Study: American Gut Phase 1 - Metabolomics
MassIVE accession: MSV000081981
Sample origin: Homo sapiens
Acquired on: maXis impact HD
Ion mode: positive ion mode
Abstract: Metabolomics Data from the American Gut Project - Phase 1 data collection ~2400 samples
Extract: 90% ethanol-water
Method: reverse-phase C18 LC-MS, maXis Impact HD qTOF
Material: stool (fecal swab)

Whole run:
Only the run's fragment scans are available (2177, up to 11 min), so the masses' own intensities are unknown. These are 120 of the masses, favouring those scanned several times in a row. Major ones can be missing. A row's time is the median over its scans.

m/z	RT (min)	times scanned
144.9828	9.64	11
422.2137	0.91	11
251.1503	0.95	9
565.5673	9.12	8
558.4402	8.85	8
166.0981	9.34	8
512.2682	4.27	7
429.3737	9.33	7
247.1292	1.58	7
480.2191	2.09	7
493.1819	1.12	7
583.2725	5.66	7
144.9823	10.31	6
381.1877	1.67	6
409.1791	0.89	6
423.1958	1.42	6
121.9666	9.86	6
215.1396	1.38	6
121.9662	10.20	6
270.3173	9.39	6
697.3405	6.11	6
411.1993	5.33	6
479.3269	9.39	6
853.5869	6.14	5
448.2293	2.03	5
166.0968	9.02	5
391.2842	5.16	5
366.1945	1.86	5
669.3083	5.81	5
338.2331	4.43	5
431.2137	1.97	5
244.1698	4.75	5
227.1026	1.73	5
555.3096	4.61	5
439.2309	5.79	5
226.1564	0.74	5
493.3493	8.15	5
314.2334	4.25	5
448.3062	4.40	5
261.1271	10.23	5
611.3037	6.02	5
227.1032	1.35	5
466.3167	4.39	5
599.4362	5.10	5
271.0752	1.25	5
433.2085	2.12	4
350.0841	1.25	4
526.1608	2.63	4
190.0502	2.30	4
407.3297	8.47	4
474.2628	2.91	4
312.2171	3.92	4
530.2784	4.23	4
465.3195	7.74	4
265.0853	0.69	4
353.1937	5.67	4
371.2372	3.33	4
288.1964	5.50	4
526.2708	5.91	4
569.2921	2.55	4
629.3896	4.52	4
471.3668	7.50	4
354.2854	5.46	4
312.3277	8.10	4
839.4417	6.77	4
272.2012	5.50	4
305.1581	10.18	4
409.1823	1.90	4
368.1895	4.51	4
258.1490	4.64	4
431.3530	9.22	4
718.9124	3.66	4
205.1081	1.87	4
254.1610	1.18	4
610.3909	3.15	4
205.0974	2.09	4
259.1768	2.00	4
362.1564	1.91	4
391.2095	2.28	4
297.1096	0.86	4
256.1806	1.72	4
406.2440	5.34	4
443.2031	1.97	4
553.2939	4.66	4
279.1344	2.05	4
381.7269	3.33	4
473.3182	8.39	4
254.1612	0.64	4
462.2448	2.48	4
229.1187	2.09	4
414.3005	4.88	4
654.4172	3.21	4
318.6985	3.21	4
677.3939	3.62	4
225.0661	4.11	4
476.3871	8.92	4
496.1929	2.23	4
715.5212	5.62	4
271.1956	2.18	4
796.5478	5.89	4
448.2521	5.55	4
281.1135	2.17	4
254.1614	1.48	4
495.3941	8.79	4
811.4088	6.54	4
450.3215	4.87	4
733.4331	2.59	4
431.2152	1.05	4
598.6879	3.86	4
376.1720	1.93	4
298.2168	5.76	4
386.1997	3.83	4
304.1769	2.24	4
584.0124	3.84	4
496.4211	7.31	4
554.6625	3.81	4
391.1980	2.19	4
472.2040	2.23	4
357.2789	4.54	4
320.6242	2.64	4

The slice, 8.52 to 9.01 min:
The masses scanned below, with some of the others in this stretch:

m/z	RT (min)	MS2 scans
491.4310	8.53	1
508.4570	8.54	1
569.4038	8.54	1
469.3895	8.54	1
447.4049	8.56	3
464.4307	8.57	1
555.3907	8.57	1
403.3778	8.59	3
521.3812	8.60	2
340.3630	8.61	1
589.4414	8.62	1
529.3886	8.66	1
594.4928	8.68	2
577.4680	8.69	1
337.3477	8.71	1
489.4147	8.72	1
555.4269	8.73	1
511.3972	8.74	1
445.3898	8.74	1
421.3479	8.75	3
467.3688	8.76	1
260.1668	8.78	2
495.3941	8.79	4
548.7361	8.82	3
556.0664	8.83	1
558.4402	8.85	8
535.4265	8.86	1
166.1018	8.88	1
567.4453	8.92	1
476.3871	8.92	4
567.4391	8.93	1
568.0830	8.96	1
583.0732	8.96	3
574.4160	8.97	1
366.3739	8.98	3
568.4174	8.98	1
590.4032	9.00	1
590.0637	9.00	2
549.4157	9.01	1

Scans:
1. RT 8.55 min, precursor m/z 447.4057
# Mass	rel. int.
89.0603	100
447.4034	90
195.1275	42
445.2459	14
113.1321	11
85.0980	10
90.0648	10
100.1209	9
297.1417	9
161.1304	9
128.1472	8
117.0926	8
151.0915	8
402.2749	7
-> [M+H]+ of C26H54O5; a weak lead is 2-[2-[2-(2-octadecoxyethoxy)ethoxy]ethoxy]ethanol, CCCCCCCCCCCCCCCCCCOCCOCCOCCOCCO or something close to it. This scan alone may not settle the call. (p = 0.62).
Fragment ions: 113.1321 = C8H17+; 447.4034 = C26H55O5+ (precursor)

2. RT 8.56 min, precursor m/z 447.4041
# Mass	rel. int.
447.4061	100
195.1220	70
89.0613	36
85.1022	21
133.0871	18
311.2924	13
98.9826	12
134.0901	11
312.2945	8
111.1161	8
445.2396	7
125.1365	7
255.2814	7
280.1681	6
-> Composition C26H55O5+; not identified further. This scan alone may not settle the call.

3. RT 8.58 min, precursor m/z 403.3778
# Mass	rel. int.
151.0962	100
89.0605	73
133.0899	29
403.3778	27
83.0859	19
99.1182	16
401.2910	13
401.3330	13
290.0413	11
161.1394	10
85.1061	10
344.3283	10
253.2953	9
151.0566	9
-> Ion C24H51O4+, likely [M+H]+ of C24H50O4; structure open. (p = 0.83). Likely class: Organooxygen compounds.
Fragment ions: 83.0859 = C6H11+; 151.0962 = C6H15O4+; 403.3778 = C24H51O4+ (precursor)
Structure candidates for C24H50O4 [M+H]+, most likely first: 2-[2-(2-octadecoxyethoxy)ethoxy]ethanol, CCCCCCCCCCCCCCCCCCOCCOCCOCCO, p=0.43; other, p=0.57

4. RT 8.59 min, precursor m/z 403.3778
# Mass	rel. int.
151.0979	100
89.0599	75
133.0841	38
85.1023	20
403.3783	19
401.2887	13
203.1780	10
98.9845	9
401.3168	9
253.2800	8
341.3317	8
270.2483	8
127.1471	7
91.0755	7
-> Ion C24H51O4+, likely [M+H]+ of C24H50O4; structure open.

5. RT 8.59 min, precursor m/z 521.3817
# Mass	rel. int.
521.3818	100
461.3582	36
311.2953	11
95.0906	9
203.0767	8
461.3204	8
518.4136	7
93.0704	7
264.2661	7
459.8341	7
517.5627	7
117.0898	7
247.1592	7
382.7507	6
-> Fragments with one fitting formula: 93.0704 C7H9+.

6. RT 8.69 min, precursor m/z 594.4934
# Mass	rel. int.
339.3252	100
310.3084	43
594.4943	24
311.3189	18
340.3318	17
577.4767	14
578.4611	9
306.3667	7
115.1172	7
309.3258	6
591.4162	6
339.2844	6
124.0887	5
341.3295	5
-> Ion formula probably C32H68NO8+. This ion alone may not settle the call.

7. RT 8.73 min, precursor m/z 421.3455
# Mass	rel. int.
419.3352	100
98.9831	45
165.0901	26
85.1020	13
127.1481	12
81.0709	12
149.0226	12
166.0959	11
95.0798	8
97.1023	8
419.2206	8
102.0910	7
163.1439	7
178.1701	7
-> Fragments with one fitting formula: 163.1439 C7H19N2O2+, 127.1481 C9H19+.

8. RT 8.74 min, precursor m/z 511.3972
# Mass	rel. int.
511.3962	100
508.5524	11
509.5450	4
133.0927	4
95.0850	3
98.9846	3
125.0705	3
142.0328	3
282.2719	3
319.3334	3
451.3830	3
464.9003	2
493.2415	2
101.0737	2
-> Ion formula probably C28H56NaO6+. This scan alone may not settle the call.

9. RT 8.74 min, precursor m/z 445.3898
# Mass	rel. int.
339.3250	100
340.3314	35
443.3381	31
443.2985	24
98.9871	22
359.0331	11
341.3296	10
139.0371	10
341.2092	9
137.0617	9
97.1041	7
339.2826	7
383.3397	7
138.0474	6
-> Ion formula probably C26H53O5+. This scan alone may not settle the call.

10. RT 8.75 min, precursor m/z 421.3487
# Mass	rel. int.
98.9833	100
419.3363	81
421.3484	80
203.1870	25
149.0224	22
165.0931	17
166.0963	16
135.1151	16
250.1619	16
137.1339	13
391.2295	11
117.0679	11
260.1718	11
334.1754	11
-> Unknown.

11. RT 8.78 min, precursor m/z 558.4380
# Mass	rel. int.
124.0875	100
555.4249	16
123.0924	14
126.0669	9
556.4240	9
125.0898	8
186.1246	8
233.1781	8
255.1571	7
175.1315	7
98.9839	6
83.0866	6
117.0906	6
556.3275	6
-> Fragments with one fitting formula: 126.0669 C5H8N3O+, 124.0875 C6H10N3+, 123.0924 C7H11N2+.

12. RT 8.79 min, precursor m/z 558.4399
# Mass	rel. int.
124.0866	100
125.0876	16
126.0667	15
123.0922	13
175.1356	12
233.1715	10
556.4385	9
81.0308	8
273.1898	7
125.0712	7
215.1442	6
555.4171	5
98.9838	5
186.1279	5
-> Fragments with one fitting formula: 126.0667 C5H8N3O+, 125.0712 C6H9N2O+, 124.0866 C6H10N3+, 123.0922 C7H11N2+.

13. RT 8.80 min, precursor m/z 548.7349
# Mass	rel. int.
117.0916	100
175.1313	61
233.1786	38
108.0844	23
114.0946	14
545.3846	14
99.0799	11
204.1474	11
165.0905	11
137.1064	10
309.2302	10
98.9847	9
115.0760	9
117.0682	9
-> Fragments with one fitting formula: 117.0916 C6H13O2+, 115.0760 C6H11O2+.

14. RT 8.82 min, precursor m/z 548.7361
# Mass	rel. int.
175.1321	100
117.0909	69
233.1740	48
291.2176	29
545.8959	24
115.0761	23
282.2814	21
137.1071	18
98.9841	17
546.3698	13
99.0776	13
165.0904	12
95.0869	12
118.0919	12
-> Fragments with one fitting formula: 137.1071 C8H13N2+, 117.0909 C6H13O2+.

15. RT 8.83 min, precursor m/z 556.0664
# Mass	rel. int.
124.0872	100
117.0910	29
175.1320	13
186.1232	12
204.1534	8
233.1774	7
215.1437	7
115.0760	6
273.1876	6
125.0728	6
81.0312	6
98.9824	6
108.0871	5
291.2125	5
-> Fragments with one fitting formula: 124.0872 C6H10N3+, 117.0910 C6H13O2+, 115.0760 C6H11O2+.

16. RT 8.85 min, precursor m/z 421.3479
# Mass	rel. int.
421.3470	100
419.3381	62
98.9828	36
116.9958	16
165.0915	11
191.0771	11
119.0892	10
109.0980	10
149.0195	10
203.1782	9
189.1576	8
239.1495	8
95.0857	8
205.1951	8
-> Ion formula probably C30H45O+. May be an in-source fragment. Some main peaks are unassigned, so the spectrum may be mixed.

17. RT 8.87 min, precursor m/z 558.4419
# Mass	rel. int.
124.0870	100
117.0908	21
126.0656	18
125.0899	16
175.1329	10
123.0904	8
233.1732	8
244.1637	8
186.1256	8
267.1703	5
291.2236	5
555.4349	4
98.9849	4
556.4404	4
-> Fragments with one fitting formula: 124.0870 C6H10N3+, 117.0908 C6H13O2+.

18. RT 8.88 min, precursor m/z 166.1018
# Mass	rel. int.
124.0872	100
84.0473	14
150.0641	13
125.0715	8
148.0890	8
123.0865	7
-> Unassigned.

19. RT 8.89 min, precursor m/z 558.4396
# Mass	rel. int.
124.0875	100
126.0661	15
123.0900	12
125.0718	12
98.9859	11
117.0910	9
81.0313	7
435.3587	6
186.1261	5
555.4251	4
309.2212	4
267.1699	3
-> Fragments with one fitting formula: 126.0661 C5H8N3O+, 124.0875 C6H10N3+, 117.0910 C6H13O2+.

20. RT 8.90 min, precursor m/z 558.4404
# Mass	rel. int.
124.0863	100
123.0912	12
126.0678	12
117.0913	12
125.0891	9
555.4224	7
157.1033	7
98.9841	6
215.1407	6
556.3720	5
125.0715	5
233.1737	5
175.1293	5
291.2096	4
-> Fragments with one fitting formula: 125.0715 C6H9N2O+, 117.0913 C6H13O2+.

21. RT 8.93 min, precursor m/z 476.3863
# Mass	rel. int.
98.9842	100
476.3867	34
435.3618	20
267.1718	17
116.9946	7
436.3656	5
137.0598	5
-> Composition C26H55NO4P+; not identified further. (p = 0.97).
Fragment ions: 98.9842 = H4O4P+; 267.1718 = C12H28O4P+; 435.3618 = C24H52O4P+; 476.3867 = C26H55NO4P+ (precursor)

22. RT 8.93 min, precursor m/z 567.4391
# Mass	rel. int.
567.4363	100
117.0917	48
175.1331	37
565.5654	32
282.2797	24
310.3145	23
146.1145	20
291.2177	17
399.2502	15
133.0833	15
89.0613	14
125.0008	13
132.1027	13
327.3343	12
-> Fragments with one fitting formula: 132.1027 C6H14NO2+, 117.0917 C6H13O2+.

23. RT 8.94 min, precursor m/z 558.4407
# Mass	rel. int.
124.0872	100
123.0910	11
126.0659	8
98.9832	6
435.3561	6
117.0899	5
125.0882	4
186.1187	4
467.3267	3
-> Fragments with one fitting formula: 126.0659 C5H8N3O+, 124.0872 C6H10N3+.

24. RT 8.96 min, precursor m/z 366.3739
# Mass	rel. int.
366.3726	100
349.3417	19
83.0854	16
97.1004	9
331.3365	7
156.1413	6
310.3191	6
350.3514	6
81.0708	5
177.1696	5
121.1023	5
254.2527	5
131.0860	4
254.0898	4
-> Composition C24H48NO+; not identified further. This scan alone may not settle the call.

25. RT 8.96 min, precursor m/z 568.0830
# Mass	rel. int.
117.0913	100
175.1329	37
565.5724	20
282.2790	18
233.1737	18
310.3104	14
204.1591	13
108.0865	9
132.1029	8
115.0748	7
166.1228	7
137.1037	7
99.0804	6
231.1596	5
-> Fragments with one fitting formula: 166.1228 C10H16NO+, 117.0913 C6H13O2+, 99.0804 C6H11O+.

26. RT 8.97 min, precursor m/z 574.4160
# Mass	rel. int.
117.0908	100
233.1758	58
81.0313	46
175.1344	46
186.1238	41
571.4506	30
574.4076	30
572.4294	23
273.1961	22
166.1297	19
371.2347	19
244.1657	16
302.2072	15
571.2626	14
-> Fragments with one fitting formula: 117.0908 C6H13O2+.

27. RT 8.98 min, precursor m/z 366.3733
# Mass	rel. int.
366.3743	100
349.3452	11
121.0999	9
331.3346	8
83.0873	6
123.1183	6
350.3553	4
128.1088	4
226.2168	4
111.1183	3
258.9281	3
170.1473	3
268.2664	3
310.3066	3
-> Composition C24H48NO+; not identified further.

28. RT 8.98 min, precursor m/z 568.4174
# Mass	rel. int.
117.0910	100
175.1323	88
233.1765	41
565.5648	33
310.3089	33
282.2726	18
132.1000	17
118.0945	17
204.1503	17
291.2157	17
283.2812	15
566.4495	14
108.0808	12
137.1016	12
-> Fragments with one fitting formula: 117.0910 C6H13O2+, 108.0808 C7H10N+.

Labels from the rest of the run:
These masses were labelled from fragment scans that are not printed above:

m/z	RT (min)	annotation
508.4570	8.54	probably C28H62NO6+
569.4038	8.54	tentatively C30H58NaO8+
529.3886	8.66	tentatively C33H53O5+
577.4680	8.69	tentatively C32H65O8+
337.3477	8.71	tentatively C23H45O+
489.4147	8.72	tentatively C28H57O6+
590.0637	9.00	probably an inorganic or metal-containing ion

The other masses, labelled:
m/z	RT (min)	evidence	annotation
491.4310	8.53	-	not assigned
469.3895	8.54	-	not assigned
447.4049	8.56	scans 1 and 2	tentatively 2-[2-[2-(2-octadecoxyethoxy)ethoxy]ethoxy]ethanol or an isomer, C26H54O5 [M+H]+, usually a lab contaminant
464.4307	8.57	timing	probably [M+NH4]+ of the molecule that gives 447.4049 (C26H54O5), usually a lab contaminant
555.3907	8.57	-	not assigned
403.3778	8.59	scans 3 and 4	probably C24H50O4 [M+H]+
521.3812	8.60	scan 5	not assigned
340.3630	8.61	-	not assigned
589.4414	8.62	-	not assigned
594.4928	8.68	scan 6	tentatively C32H68NO8+
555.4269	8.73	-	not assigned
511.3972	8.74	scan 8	tentatively C28H56NaO6+
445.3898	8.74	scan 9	tentatively C26H53O5+
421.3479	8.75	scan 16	tentatively C30H45O+ (the spectrum may be mixed)
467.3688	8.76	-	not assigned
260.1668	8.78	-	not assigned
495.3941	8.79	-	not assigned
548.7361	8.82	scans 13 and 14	not assigned
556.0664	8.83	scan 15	not assigned
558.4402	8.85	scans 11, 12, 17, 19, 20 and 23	not assigned
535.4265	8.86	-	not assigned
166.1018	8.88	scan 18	not assigned
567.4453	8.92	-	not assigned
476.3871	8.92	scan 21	C26H55NO4P+
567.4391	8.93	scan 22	not assigned
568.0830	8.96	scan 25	not assigned
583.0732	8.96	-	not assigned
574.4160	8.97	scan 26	not assigned
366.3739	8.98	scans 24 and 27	probably C24H48NO+
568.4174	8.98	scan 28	not assigned
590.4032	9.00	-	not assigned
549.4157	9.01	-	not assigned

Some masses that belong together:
- At 8.56 min, 2 masses probably come from one molecule, tentatively 2-[2-[2-(2-octadecoxyethoxy)ethoxy]ethoxy]ethanol or an isomer (C26H54O5), usually a lab contaminant: 447.4049 [M+H]+ and 464.4307 [M+NH4]+.